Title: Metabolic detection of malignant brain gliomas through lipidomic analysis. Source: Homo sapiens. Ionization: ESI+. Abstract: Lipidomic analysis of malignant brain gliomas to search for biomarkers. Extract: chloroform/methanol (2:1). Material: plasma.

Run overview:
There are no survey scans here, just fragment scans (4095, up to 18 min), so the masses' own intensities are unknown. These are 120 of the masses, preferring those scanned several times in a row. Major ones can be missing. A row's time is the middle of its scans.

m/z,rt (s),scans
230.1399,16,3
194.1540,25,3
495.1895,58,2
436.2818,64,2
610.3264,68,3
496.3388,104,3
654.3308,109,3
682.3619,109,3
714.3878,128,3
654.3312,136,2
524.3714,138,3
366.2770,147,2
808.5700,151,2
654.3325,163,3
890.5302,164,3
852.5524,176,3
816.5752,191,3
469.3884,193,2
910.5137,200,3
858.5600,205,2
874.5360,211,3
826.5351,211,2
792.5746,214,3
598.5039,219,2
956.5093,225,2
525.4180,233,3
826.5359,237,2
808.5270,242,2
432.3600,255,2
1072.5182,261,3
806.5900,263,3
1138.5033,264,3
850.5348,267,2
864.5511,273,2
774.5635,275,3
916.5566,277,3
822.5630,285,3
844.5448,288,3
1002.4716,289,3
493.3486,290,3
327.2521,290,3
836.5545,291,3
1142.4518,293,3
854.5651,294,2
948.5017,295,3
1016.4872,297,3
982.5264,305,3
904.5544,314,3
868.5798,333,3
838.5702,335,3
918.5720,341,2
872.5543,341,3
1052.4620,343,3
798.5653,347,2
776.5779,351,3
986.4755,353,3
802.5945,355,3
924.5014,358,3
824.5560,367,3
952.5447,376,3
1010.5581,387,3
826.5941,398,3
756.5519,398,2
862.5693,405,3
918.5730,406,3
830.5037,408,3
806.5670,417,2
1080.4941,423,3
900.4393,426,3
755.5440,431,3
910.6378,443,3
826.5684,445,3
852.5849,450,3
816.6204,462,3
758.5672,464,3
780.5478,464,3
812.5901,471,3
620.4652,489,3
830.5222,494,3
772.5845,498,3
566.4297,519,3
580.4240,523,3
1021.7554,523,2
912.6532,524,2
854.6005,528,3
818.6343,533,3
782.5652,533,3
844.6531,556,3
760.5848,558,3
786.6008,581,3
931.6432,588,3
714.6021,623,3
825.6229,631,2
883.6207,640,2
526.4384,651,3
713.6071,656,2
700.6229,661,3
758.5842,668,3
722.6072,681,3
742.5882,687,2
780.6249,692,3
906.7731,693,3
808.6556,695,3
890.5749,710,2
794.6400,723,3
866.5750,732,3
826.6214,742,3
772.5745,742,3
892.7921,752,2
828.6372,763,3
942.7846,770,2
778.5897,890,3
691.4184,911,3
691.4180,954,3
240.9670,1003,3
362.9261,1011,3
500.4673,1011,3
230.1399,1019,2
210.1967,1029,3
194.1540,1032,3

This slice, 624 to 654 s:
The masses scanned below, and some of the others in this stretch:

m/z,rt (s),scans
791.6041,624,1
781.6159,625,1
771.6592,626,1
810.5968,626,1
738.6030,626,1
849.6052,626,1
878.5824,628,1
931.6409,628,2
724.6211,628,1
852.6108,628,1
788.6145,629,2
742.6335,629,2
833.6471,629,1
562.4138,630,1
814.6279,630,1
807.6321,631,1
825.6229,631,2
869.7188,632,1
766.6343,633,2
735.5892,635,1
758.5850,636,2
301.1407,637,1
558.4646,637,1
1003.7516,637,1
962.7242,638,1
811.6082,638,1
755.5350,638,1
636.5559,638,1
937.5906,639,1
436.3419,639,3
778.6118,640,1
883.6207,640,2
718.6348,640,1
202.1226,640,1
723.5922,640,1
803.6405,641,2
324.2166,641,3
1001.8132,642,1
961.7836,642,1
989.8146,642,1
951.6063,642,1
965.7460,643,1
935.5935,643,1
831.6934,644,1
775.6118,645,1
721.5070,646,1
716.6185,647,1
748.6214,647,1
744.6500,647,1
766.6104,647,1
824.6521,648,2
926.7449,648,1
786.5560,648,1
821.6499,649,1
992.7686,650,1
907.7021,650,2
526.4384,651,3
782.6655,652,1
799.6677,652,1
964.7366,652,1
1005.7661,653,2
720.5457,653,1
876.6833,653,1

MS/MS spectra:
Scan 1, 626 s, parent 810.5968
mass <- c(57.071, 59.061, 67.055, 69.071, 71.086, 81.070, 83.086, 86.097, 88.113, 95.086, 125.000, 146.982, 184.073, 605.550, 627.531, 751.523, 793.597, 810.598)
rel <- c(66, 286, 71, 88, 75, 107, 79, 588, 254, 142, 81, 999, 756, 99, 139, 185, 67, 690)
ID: Formula only (level 4): ion C44H86NNaO8P+; adduct uncertain.
Fragment ions: 810.598 C44H86NNaO8P+ precursor; 751.523 C41H77NaO8P+ (C3H9N lost); 146.982 C2H5NaO4P+; 95.086 C7H11+; 88.113 C5H14N+; 86.097 C5H12N+; 83.086 C6H11+; 81.070 C6H9+; 71.086 C5H11+; 69.071 C5H9+; 67.055 C5H7+; 57.071 C4H9+

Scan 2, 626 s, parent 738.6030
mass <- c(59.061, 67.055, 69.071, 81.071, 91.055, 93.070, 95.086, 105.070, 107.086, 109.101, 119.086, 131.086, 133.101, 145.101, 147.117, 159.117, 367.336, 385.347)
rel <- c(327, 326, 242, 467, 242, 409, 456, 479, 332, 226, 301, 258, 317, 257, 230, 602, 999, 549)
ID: Ion formula C47H80NO5+; adduct and structure open.
Fragment ions: 385.347 C27H45O+; 367.336 C27H43+; 159.117 C12H15+; 147.117 C11H15+; 145.101 C11H13+; 133.101 C10H13+; 131.086 C10H11+; 119.086 C9H11+; 109.101 C8H13+; 107.086 C8H11+; 105.070 C8H9+; 95.086 C7H11+; 93.070 C7H9+; 91.055 C7H7+; 81.071 C6H9+; 69.071 C5H9+; 67.055 C5H7+

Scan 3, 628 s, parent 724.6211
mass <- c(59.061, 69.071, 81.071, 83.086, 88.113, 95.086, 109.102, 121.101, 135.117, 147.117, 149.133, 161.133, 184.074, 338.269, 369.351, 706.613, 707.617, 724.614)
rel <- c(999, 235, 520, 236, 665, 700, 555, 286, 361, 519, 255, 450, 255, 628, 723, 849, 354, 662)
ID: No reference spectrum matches. Ranked ion formulas (unconfirmed): C42H82N3O6+, score 0.08. Neutral losses: H2O to 706.613. Low-mass fragments fit 161.133 C12H17+, 149.133 C11H17+, 147.117 C11H15+, 135.117 C10H15+, 121.101 C9H13+, 109.102 C8H13+, 95.086 C7H11+, 88.113 C5H14N+, 83.086 C6H11+, 81.071 C6H9+, 69.071 C5H9+, 59.061 C2H7N2+.

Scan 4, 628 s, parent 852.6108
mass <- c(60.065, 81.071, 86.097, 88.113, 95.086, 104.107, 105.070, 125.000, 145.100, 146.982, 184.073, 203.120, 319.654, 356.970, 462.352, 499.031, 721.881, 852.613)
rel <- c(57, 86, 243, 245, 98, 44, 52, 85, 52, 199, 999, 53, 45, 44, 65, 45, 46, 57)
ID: Ion C48H87NO9P+, likely [M+H]+ of C48H86NO9P; structure open. Likely class: Glycerophospholipids.
Fragment ions: 852.613 C48H87NO9P+ precursor; 145.100 C11H13+; 125.000 C2H6O4P+; 105.070 C8H9+; 104.107 C5H14NO+; 95.086 C7H11+; 88.113 C5H14N+; 86.097 C5H12N+; 81.071 C6H9+

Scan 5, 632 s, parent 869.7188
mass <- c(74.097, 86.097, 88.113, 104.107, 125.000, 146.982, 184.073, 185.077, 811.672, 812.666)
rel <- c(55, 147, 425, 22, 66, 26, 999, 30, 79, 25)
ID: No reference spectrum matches. No formula scored well. Low-mass fragments fit 88.113 C5H14N+, 86.097 C5H12N+, 74.097 C4H12N+.

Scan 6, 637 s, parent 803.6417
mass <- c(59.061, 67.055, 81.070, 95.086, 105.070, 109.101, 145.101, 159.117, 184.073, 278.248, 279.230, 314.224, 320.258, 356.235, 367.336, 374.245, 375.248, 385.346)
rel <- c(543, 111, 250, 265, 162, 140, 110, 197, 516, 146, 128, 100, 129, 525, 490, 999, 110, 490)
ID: Ion formula probably C46H89N2NaO5P+. This ion alone may not settle the call.
Fragment ions: 159.117 C12H15+; 145.101 C11H13+; 109.101 C8H13+; 105.070 C8H9+; 95.086 C7H11+; 81.070 C6H9+; 67.055 C5H7+; 59.061 C2H7N2+

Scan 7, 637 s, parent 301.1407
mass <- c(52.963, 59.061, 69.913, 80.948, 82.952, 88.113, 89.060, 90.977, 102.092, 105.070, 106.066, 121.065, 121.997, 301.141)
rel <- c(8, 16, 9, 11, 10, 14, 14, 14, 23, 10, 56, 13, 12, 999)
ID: Ion formula probably C13H21N2O6+. This spectrum alone may not be enough to confirm it.
Fragment ions: 301.141 C13H21N2O6+ precursor; 121.065 C8H9O+ (C5H12N2O5 lost); 106.066 C7H8N+ (C6H13NO6 lost); 105.070 C8H9+ (C5H12N2O6 lost); 102.092 C5H12NO+ (C8H9NO5 lost); 89.060 C4H9O2+; 88.113 C5H14N+; 59.061 C2H7N2+

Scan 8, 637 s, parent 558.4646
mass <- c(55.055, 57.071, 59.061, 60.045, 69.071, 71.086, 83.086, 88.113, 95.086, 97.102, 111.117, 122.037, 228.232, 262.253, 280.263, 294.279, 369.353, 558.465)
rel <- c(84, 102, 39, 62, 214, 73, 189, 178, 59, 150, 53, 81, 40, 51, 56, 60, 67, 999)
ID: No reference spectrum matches. Ranked ion formulas (unconfirmed): C32H65NO4P+, score 0.14. Low-mass fragments fit 111.117 C8H15+, 97.102 C7H13+, 95.086 C7H11+, 88.113 C5H14N+, 83.086 C6H11+, 71.086 C5H11+, 69.071 C5H9+, 60.045 C2H6NO+, 59.061 C2H7N2+, 57.071 C4H9+, 55.055 C4H7+.

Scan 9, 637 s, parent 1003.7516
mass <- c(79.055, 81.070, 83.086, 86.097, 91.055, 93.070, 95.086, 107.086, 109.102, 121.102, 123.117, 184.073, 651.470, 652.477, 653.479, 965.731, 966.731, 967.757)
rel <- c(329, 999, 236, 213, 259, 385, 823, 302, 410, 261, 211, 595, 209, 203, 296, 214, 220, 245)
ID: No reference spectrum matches. No formula scored well. Low-mass fragments fit 123.117 C9H15+, 121.102 C9H13+, 109.102 C8H13+, 107.086 C8H11+, 95.086 C7H11+, 93.070 C7H9+, 91.055 C7H7+, 86.097 C5H12N+, 83.086 C6H11+, 81.070 C6H9+, 79.055 C6H7+. Possible markers: 91.055 (benzyl or tropylium).

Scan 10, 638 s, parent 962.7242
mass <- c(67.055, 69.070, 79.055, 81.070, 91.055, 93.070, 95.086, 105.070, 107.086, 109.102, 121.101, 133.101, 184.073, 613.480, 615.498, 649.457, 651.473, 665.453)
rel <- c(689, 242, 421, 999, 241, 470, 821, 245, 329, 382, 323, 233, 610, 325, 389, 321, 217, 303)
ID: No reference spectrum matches. No formula scored well. Low-mass fragments fit 133.101 C10H13+, 121.101 C9H13+, 109.102 C8H13+, 107.086 C8H11+, 105.070 C8H9+, 95.086 C7H11+, 93.070 C7H9+, 91.055 C7H7+, 81.070 C6H9+, 79.055 C6H7+, 69.070 C5H9+, 67.055 C5H7+. Possible markers: 91.055 (benzyl or tropylium).

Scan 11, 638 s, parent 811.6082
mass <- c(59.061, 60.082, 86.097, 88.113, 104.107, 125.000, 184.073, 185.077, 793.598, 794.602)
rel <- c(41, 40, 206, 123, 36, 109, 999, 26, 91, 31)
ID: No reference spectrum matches. No formula scored well. Low-mass fragments fit 88.113 C5H14N+, 86.097 C5H12N+.

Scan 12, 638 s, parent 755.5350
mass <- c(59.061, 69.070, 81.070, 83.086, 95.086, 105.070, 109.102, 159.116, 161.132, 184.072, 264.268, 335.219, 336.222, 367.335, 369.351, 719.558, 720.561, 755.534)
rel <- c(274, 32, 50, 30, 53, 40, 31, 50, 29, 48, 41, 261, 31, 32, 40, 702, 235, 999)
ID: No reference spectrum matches. No formula scored well. Low-mass fragments fit 105.070 C8H9+, 95.086 C7H11+, 81.070 C6H9+, 59.061 C2H7N2+.

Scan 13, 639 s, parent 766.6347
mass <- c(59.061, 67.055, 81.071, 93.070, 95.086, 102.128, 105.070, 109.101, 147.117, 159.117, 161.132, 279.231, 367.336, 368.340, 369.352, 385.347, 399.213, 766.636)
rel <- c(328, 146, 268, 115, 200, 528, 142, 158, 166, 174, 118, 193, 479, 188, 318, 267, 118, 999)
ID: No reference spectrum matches. No formula scored well. Low-mass fragments fit 159.117 C12H15+, 147.117 C11H15+, 109.101 C8H13+, 105.070 C8H9+, 102.128 C6H16N+, 95.086 C7H11+, 93.070 C7H9+, 81.071 C6H9+, 67.055 C5H7+, 59.061 C2H7N2+.

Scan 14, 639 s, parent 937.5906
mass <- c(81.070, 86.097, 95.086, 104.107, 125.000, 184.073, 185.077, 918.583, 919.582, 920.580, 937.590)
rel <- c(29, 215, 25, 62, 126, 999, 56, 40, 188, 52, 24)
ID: Ion formula probably C50H86N2O12P+. Likely class: Glycerophospholipids.
Fragment ions: 937.590 C50H86N2O12P+ precursor; 919.582 C50H84N2O11P+ (H2O lost); 125.000 C2H6O4P+; 104.107 C5H14NO+; 86.097 C5H12N+

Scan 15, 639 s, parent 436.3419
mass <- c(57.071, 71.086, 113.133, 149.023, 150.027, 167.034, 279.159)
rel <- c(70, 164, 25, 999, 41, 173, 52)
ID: Ion C26H46NO4+, likely [M+NH4]+ of C26H42O4; structure open. Likely class: Benzene and substituted derivatives.
Possible structures for C26H42O4 [M+NH4]+ (probability): Dinonyl phthalate, CCCCCCCCCOC(=O)c1ccccc1C(=O)OCCCCCCCCC: 0.11; Octyl decyl phthalate, CCCCCCCCCCOC(=O)c1ccccc1C(=O)OCCCCCCCC: 0.05; 1-O-heptyl 2-O-undecyl benzene-1,2-dicarboxylate, CCCCCCCCCCCOC(=O)c1ccccc1C(=O)OCCCCCCC: 0.04; bis(2-ethylheptyl) benzene-1,2-dicarboxylate, CCCCCC(CC)COC(=O)c1ccccc1C(=O)OCC(CC)CCCCC: 0.03; other: 0.77
Fragment ions: 279.159 C16H23O4+ (C10H23N lost); 167.034 C8H7O4+; 149.023 C8H5O3+; 71.086 C5H11+; 57.071 C4H9+

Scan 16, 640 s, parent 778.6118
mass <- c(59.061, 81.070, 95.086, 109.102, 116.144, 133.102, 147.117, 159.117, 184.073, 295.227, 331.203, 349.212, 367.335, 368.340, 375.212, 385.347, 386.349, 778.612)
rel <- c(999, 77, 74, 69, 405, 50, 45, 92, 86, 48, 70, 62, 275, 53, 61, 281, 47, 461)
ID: Ion formula probably C44H85NNaO8+. This ion alone may not settle the call.

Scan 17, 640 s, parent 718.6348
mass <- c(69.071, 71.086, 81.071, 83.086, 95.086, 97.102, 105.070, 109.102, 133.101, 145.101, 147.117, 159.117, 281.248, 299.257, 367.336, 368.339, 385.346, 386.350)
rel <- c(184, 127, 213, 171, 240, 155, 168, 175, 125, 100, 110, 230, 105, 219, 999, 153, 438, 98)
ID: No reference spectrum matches. Ranked ion formulas (unconfirmed): C45H84NO5+, score 0.70. If right, neutral C45H80O5, [M+NH4]+. If C45H84NO5+: peaks explained: 385.346 C27H45O+, 367.336 C27H43+, 299.257 C18H35O3+, 281.248 C18H33O2+, 159.117 C12H15+, 147.117 C11H15+, 145.101 C11H13+, 133.101 C10H13+, 109.102 C8H13+, 105.070 C8H9+, 97.102 C7H13+, 95.086 C7H11+, 83.086 C6H11+, 81.071 C6H9+, 71.086 C5H11+, 69.071 C5H9+.

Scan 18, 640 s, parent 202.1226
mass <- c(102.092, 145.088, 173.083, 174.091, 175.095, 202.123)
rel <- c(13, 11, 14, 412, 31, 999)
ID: [M+H]+ of C13H15NO; best candidate, uncertain: 6-ethoxy-2,4-dimethylquinoline, CCOc1ccc2nc(C)cc(C)c2c1.
Possible structures for C13H15NO [M+H]+ (probability): 6-ethoxy-2,4-dimethylquinoline, CCOc1ccc2nc(C)cc(C)c2c1: 0.66; other: 0.34
Fragment ions: 202.123 C13H16NO+ precursor; 174.091 C11H12NO+ (C2H4 lost)

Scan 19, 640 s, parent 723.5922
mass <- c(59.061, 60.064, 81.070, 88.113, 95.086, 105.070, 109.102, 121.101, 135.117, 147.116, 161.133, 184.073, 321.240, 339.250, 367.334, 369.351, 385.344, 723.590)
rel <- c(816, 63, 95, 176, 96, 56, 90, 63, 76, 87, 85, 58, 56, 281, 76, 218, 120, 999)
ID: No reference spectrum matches. No formula scored well. Low-mass fragments fit 161.133 C12H17+, 135.117 C10H15+, 121.101 C9H13+, 109.102 C8H13+, 105.070 C8H9+, 95.086 C7H11+, 88.113 C5H14N+, 81.070 C6H9+, 59.061 C2H7N2+.

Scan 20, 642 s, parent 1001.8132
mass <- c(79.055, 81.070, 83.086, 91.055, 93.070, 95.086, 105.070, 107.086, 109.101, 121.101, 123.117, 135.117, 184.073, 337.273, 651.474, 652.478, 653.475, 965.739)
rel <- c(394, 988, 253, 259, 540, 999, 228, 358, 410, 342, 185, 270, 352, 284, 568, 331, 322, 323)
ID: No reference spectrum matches. No formula scored well. Low-mass fragments fit 135.117 C10H15+, 123.117 C9H15+, 121.101 C9H13+, 109.101 C8H13+, 107.086 C8H11+, 105.070 C8H9+, 95.086 C7H11+, 93.070 C7H9+, 91.055 C7H7+, 83.086 C6H11+, 81.070 C6H9+, 79.055 C6H7+. Possible markers: 91.055 (benzyl or tropylium).

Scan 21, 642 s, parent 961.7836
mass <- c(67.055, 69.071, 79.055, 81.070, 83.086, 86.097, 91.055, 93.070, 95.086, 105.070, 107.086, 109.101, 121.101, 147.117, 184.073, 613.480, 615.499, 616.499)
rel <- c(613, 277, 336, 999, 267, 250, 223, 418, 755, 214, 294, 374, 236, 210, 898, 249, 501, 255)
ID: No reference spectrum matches. No formula scored well. Low-mass fragments fit 147.117 C11H15+, 121.101 C9H13+, 109.101 C8H13+, 107.086 C8H11+, 105.070 C8H9+, 95.086 C7H11+, 93.070 C7H9+, 91.055 C7H7+, 86.097 C5H12N+, 83.086 C6H11+, 81.070 C6H9+, 79.055 C6H7+, 69.071 C5H9+, 67.055 C5H7+. Possible markers: 91.055 (benzyl or tropylium).

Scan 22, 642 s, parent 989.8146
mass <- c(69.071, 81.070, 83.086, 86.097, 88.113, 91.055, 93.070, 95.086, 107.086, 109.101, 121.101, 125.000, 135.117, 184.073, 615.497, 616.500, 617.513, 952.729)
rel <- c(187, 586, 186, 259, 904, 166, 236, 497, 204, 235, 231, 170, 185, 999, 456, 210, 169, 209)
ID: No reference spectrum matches. No formula scored well. Low-mass fragments fit 135.117 C10H15+, 121.101 C9H13+, 109.101 C8H13+, 107.086 C8H11+, 95.086 C7H11+, 93.070 C7H9+, 91.055 C7H7+, 88.113 C5H14N+, 86.097 C5H12N+, 83.086 C6H11+, 81.070 C6H9+, 69.071 C5H9+. Possible markers: 91.055 (benzyl or tropylium).

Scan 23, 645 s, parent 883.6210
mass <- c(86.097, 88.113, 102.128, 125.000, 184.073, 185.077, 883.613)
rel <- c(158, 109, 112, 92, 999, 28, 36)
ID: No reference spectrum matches. No formula scored well. Low-mass fragments fit 102.128 C6H16N+, 88.113 C5H14N+, 86.097 C5H12N+.

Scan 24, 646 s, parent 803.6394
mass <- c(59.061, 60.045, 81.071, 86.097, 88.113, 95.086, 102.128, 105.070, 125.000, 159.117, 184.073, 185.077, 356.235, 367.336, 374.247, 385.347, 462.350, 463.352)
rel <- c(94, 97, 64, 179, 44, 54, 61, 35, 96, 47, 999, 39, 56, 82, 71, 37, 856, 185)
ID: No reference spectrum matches. No formula scored well. Low-mass fragments fit 102.128 C6H16N+, 95.086 C7H11+, 86.097 C5H12N+, 81.071 C6H9+, 60.045 C2H6NO+, 59.061 C2H7N2+.

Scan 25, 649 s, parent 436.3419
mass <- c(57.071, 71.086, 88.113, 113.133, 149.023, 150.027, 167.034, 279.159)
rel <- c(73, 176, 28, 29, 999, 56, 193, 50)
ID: Ion C26H46NO4+, likely [M+NH4]+ of C26H42O4; structure open. Likely class: Benzene and substituted derivatives.
Possible structures for C26H42O4 [M+NH4]+ (probability): Dinonyl phthalate, CCCCCCCCCOC(=O)c1ccccc1C(=O)OCCCCCCCCC: 0.11; Octyl decyl phthalate, CCCCCCCCCCOC(=O)c1ccccc1C(=O)OCCCCCCCC: 0.05; 1-O-heptyl 2-O-undecyl benzene-1,2-dicarboxylate, CCCCCCCCCCCOC(=O)c1ccccc1C(=O)OCCCCCCC: 0.04; bis(2-ethylheptyl) benzene-1,2-dicarboxylate, CCCCCC(CC)COC(=O)c1ccccc1C(=O)OCC(CC)CCCCC: 0.03; other: 0.77
Fragment ions: 279.159 C16H23O4+ (C10H23N lost); 167.034 C8H7O4+; 149.023 C8H5O3+; 71.086 C5H11+; 57.071 C4H9+

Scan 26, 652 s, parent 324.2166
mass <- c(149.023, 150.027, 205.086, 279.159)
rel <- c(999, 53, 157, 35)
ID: [M+NH4]+ of C18H26O4; a weak lead is 2-O-(3-methylbutyl) 1-O-pentyl benzene-1,2-dicarboxylate, CCCCCOC(=O)c1ccccc1C(=O)OCCC(C)C or something close to it. Likely class: Benzene and substituted derivatives.
Fragment ions: 149.023 C8H5O3+

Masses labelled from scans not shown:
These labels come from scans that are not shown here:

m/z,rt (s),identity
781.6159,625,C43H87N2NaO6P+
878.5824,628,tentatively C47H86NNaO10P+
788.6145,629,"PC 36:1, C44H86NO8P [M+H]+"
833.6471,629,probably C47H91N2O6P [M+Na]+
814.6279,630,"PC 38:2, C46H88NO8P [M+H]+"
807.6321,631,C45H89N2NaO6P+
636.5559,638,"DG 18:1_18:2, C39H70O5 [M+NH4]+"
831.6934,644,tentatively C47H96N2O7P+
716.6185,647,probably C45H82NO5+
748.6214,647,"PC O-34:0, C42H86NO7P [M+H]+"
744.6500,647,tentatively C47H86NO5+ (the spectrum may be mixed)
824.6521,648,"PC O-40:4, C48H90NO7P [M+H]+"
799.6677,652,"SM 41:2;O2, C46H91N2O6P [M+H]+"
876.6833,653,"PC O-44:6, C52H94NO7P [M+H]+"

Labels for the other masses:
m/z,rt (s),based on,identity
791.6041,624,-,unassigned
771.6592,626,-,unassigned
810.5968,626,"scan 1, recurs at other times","C44H86NNaO8P+ (perhaps background, or a peak's tail)"
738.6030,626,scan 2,C47H80NO5+
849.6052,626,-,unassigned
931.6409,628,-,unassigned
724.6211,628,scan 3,unassigned
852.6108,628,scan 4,probably C48H86NO9P [M+H]+
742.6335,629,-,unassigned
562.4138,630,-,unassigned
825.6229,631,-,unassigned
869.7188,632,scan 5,unassigned
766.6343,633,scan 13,unassigned
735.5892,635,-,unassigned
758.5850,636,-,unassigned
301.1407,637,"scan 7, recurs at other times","tentatively C13H21N2O6+ (perhaps background, or a peak's tail)"
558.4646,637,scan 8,unassigned
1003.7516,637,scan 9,unassigned
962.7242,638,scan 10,unassigned
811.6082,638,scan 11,unassigned
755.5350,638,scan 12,unassigned
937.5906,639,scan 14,tentatively C50H86N2O12P+
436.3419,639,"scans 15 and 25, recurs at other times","probably C26H42O4 [M+NH4]+ (perhaps background, or a peak's tail)"
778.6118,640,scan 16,tentatively C44H85NNaO8+
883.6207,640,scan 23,unassigned
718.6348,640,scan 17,unassigned
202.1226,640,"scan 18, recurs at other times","tentatively 6-ethoxy-2,4-dimethylquinoline, C13H15NO [M+H]+ (perhaps background, or a peak's tail)"
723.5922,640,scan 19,unassigned
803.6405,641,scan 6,tentatively C46H89N2NaO5P+
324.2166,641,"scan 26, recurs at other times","tentatively 2-O-(3-methylbutyl) 1-O-pentyl benzene-1,2-dicarboxylate or an isomer, C18H26O4 [M+NH4]+, usually a lab contaminant (perhaps background, or a peak's tail)"
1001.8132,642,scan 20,unassigned
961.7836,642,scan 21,unassigned
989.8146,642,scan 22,unassigned
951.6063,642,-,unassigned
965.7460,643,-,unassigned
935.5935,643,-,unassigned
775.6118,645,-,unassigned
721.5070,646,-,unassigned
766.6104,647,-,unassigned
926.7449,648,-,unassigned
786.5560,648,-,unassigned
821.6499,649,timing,probably [M+Na]+ of the molecule that gives 799.6677 (SM 41:2;O2)
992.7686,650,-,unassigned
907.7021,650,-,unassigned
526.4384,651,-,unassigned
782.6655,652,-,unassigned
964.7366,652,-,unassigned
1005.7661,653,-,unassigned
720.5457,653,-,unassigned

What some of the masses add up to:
- At 652 s, 2 masses probably come from one molecule, SM 41:2;O2 (C46H91N2O6P): 799.6677 [M+H]+ and 821.6499 [M+Na]+.